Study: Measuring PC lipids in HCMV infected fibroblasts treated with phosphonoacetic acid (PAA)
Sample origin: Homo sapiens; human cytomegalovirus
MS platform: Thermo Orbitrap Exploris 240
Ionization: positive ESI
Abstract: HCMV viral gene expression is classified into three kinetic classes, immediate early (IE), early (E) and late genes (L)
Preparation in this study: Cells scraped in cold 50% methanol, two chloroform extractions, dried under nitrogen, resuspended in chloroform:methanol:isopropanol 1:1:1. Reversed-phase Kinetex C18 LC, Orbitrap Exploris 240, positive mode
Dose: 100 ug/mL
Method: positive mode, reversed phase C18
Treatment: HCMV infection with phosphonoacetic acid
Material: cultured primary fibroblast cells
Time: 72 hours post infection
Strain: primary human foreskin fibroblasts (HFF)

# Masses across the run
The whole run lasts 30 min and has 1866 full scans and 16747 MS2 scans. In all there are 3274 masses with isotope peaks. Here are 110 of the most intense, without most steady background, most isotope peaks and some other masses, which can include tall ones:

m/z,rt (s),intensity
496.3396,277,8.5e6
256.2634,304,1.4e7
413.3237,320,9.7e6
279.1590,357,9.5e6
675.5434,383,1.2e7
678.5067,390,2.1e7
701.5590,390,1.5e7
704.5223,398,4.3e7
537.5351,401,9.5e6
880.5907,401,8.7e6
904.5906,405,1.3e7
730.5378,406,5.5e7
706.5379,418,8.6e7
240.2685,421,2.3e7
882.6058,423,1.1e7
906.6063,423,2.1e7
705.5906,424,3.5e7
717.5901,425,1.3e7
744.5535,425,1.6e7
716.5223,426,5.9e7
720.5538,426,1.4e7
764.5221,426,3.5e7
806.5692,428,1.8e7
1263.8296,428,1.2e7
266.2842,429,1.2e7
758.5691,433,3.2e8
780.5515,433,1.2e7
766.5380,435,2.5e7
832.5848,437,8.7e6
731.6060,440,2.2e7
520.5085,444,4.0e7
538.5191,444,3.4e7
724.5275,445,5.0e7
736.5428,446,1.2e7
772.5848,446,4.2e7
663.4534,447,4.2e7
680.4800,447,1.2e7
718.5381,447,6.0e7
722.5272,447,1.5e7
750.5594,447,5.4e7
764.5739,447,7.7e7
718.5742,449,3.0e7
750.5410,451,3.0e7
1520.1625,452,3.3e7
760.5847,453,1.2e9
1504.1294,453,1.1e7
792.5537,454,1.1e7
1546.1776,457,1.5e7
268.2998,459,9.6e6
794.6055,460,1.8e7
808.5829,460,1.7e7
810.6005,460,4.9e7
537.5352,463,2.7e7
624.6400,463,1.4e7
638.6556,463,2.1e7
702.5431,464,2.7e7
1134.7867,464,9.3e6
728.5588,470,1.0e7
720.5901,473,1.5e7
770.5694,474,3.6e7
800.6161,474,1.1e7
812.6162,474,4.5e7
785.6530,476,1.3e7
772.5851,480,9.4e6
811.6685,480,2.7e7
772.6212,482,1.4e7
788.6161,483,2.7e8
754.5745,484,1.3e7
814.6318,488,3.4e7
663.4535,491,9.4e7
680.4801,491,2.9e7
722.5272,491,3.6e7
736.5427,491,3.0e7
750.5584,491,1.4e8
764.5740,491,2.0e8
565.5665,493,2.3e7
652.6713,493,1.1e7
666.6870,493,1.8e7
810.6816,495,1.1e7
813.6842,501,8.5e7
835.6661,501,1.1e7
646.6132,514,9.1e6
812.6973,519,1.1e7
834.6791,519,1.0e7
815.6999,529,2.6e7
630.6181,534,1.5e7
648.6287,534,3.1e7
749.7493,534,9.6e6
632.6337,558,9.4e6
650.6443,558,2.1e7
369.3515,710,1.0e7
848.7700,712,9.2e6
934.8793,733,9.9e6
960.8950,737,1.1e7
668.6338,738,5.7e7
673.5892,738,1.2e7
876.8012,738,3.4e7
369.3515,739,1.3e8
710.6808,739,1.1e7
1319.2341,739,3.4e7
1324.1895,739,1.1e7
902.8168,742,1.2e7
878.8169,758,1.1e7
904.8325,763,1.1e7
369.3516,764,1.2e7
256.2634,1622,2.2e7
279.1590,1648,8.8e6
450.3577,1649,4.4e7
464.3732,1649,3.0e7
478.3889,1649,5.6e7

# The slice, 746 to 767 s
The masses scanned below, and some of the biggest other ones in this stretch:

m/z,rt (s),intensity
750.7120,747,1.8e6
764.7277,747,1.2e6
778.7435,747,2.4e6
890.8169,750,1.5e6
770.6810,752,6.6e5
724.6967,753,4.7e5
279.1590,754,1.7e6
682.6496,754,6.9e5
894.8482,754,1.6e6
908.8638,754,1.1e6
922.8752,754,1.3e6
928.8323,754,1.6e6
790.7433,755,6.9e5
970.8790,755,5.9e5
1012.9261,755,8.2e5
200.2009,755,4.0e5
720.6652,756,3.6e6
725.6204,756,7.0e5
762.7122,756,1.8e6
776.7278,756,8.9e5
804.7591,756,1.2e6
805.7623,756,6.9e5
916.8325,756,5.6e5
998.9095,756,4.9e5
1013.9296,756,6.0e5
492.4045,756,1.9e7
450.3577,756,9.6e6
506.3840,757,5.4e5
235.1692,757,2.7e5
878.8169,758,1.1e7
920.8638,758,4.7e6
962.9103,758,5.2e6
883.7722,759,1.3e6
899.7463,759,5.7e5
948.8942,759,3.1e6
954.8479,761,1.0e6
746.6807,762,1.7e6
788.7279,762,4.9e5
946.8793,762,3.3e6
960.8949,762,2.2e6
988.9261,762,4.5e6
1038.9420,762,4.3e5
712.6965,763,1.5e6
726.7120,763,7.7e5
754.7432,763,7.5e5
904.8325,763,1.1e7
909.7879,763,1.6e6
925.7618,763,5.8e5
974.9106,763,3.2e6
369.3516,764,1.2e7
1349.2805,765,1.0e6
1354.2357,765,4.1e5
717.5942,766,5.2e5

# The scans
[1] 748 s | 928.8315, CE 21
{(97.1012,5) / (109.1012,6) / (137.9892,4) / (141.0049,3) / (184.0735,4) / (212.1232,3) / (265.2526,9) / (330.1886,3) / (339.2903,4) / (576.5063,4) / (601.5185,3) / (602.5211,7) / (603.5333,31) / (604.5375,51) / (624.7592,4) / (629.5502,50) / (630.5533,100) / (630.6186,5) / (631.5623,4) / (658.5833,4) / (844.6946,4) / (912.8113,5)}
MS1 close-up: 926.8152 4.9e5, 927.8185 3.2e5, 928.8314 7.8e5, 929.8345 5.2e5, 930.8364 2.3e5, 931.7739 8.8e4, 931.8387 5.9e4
[M+NH4]+ of TG 56:4, C59H106O6 (rule-based lipid annotation).

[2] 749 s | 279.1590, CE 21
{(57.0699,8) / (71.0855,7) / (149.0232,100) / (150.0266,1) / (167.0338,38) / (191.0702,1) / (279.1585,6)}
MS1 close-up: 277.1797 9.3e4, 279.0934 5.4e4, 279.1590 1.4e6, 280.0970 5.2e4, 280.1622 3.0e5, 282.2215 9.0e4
[M+H]+ of C16H22O4; best candidate, uncertain: MEHP, CCCCC(CC)COC(=O)c1ccccc1C(=O)O. Class: Benzene and substituted derivatives.
Possible structures for C16H22O4 [M+H]+ (probability): MEHP, CCCCC(CC)COC(=O)c1ccccc1C(=O)O 0.67 | Octyl hydrogen phthalate, CCCCCCCCOC(=O)c1ccccc1C(=O)O 0.04 | something else 0.29

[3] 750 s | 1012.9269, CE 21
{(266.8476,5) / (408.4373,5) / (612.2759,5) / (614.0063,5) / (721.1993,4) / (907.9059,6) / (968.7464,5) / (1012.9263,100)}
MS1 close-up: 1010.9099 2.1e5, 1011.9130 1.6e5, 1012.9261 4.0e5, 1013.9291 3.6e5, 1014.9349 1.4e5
Best ion formula, uncertain: C65H122NO6+.

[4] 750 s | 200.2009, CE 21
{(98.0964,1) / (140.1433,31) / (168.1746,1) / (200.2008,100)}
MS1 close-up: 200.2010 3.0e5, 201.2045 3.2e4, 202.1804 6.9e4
Likely formula C12H25NO ([M+H]+, ion C12H26NO+).

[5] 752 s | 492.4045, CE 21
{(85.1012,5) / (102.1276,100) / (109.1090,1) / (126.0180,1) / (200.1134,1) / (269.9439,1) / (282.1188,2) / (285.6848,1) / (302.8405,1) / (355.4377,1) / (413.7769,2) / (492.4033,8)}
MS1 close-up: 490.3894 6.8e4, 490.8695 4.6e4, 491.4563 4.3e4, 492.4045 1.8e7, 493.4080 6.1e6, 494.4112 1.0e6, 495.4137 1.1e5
Best ion formula, uncertain: C30H54NO4+.

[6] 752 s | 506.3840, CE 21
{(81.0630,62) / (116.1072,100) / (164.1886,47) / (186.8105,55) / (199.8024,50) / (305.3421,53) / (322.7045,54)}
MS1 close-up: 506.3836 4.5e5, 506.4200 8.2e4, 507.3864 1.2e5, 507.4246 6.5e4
Best ion formula, uncertain: C30H52NO5+. Some main peaks are unassigned, so the spectrum may be mixed.

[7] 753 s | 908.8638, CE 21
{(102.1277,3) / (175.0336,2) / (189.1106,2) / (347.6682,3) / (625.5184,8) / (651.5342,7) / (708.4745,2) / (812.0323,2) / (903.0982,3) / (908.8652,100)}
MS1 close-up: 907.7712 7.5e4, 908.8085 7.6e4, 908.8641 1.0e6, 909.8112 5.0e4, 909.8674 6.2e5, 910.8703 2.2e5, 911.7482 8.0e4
Best ion formula, uncertain: C57H114NO6+.

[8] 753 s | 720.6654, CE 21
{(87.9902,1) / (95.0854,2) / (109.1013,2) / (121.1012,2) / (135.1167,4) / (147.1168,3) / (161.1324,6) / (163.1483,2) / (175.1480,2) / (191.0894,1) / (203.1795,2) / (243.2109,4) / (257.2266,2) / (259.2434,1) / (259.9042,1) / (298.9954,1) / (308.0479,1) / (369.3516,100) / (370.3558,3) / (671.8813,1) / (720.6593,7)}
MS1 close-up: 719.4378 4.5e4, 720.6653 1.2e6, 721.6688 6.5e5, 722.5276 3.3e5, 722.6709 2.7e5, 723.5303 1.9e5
cholesteryl ester; CE 22:3; C49H82O2; [M+NH4]+.

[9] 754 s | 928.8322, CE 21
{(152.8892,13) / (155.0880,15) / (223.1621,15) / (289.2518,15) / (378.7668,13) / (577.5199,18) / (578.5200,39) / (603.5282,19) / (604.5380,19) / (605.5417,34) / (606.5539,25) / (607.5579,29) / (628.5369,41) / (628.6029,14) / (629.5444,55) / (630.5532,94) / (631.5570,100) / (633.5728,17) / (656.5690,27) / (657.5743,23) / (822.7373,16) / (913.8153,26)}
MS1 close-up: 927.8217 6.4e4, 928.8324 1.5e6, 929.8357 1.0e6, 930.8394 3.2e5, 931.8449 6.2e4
Ion formula C59H110NO6+; adduct and structure open.

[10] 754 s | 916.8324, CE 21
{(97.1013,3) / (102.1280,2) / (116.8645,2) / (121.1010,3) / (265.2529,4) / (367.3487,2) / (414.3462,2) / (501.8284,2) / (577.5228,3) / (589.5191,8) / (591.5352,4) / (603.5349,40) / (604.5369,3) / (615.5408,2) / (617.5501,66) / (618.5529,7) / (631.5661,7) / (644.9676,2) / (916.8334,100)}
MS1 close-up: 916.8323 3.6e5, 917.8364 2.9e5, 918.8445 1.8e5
Best ion formula, uncertain: C58H110NO6+.

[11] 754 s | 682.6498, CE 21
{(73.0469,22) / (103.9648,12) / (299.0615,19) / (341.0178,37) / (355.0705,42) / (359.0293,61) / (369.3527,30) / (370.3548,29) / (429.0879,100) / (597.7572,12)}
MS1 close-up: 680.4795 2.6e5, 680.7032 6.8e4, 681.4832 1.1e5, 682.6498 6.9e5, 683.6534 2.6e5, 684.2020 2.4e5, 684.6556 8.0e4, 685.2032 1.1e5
Likely siloxane background ion.

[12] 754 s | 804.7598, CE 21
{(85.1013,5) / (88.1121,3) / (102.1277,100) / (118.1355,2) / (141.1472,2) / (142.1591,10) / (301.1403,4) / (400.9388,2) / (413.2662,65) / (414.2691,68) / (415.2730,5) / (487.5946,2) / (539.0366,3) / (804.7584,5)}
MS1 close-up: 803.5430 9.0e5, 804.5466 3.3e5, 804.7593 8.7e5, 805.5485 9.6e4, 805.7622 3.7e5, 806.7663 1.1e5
Unassigned.

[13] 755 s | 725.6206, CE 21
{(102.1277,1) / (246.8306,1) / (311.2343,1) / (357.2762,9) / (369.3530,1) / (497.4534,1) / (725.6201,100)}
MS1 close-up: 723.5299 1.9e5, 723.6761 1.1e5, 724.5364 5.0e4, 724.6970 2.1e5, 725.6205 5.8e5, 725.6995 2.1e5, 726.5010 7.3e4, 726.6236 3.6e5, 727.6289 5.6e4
Elutes with scan 8, and together they fit one molecule, C49H82O2, as [M+NH4]+ there and [M+Na]+ here. Likely the lipid CE 22:3 (C49H82O2, [M+Na]+). This ion alone may not settle the call.

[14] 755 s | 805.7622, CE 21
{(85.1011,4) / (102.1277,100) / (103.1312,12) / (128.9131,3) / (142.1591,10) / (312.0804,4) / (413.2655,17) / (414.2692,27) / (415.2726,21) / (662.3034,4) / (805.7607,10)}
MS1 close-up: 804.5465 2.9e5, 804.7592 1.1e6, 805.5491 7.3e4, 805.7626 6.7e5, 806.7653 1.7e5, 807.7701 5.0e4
Unassigned.

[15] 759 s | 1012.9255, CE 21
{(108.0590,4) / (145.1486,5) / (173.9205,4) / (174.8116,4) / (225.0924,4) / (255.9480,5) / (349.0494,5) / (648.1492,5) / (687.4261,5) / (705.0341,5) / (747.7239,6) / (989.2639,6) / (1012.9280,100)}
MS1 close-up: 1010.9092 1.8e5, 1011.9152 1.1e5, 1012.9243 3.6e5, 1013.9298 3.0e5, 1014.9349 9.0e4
Best ion formula, uncertain: C65H122NO6+. A better scan would help confirm this.

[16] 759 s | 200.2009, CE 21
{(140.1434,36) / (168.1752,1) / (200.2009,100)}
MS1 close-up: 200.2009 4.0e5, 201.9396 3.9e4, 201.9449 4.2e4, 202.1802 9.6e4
Likely formula C12H25NO ([M+H]+, ion C12H26NO+).

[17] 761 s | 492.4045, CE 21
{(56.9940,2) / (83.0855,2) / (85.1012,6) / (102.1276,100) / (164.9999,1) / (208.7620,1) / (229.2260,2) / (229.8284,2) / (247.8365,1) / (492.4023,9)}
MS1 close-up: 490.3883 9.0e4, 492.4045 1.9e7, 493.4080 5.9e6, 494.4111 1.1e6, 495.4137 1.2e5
Best ion formula, uncertain: C30H54NO4+. A better scan would help confirm this.

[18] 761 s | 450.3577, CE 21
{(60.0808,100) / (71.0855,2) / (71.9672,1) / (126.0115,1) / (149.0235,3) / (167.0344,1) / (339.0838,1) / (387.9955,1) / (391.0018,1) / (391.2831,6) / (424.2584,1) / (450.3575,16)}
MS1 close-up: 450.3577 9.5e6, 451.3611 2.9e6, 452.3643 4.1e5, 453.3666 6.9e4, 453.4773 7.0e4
Ion formula C27H48NO4+; adduct and structure open.

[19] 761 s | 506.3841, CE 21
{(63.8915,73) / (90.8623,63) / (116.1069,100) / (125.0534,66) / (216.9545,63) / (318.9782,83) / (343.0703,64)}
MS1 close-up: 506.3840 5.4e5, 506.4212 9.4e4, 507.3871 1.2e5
Best ion formula, uncertain: C30H52NO5+. Some main peaks are unassigned, so the spectrum may be mixed.

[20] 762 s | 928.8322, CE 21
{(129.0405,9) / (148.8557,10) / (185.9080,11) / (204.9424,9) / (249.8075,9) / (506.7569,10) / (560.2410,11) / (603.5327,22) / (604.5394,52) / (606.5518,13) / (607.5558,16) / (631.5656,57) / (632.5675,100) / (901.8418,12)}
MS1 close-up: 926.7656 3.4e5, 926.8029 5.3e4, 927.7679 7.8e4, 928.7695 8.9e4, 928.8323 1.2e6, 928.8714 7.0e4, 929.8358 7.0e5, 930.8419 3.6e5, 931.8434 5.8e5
Ion formula C59H110NO6+; adduct and structure open.

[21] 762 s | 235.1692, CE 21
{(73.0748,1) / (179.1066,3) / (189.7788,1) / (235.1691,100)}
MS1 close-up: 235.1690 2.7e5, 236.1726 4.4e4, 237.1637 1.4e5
Ion formula C15H23O2+; adduct and structure open.

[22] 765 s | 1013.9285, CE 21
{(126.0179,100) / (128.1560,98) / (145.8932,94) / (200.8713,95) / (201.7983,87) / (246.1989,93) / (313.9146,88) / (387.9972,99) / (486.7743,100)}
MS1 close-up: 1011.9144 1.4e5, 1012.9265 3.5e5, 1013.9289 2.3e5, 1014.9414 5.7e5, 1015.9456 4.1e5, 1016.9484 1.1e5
Best ion formula, uncertain: C65H122NO6+. What was isolated is the M+1 isotope of that ion.

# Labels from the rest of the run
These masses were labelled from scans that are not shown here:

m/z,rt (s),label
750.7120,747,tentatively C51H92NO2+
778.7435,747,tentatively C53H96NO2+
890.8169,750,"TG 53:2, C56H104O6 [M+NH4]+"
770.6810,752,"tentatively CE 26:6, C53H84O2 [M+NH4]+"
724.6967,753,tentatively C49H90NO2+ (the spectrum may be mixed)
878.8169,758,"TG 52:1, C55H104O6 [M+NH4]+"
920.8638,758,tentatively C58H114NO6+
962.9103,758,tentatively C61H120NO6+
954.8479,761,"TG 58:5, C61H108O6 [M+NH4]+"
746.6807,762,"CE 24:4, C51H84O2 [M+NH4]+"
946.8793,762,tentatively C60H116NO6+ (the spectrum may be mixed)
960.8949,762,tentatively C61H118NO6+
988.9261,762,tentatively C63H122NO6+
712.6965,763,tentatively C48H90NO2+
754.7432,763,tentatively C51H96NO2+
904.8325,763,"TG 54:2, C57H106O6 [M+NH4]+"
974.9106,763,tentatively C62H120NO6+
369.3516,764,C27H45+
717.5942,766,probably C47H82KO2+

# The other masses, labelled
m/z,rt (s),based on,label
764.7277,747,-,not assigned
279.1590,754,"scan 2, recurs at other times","tentatively MEHP, C16H22O4 [M+H]+, usually a lab contaminant (perhaps background, or a peak's tail)"
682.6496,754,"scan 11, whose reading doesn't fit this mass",not assigned
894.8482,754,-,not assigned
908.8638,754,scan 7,tentatively C57H114NO6+
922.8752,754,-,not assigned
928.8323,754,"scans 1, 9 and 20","TG 56:4, C59H106O6 [M+NH4]+"
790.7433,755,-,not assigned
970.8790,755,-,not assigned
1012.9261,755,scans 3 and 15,tentatively C65H122NO6+
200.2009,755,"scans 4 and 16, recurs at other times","probably C12H25NO [M+H]+ (perhaps background, or a peak's tail)"
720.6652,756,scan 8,"CE 22:3, C49H82O2 [M+NH4]+"
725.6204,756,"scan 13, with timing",probably [M+Na]+ of the molecule that gives 720.6652 (CE 22:3)
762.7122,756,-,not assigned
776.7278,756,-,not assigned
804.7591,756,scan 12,not assigned
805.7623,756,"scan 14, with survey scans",probably an isotope peak of 804.7591
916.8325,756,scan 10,tentatively C58H110NO6+
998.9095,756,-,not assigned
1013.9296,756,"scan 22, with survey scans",probably an isotope peak of 1012.9261
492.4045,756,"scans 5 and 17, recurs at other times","tentatively C30H54NO4+ (perhaps background, or a peak's tail)"
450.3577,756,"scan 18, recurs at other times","C27H48NO4+ (perhaps background, or a peak's tail)"
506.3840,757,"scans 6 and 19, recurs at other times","tentatively C30H52NO5+ (the spectrum may be mixed) (perhaps background, or a peak's tail)"
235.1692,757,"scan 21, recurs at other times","C15H23O2+ (perhaps background, or a peak's tail)"
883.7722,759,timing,probably [M+Na]+ of the molecule that gives 878.8169 (TG 52:1)
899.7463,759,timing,probably [M+K]+ of the molecule that gives 878.8169 (TG 52:1)
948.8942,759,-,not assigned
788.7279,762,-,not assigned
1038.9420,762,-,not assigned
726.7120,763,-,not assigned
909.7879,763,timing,probably [M+Na]+ of the molecule that gives 904.8325 (TG 54:2)
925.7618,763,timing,probably [M+K]+ of the molecule that gives 904.8325 (TG 54:2)
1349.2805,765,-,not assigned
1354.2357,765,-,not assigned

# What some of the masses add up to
- At 756 s, 2 masses probably come from one molecule, CE 22:3 (C49H82O2): 720.6652 [M+NH4]+ and 725.6204 [M+Na]+.
- At 758 s, 3 masses probably come from one molecule, TG 52:1 (C55H104O6): 878.8169 [M+NH4]+, 883.7722 [M+Na]+ and 899.7463 [M+K]+.
- At 763 s, 3 masses probably come from one molecule, TG 54:2 (C57H106O6): 904.8325 [M+NH4]+, 909.7879 [M+Na]+ and 925.7618 [M+K]+.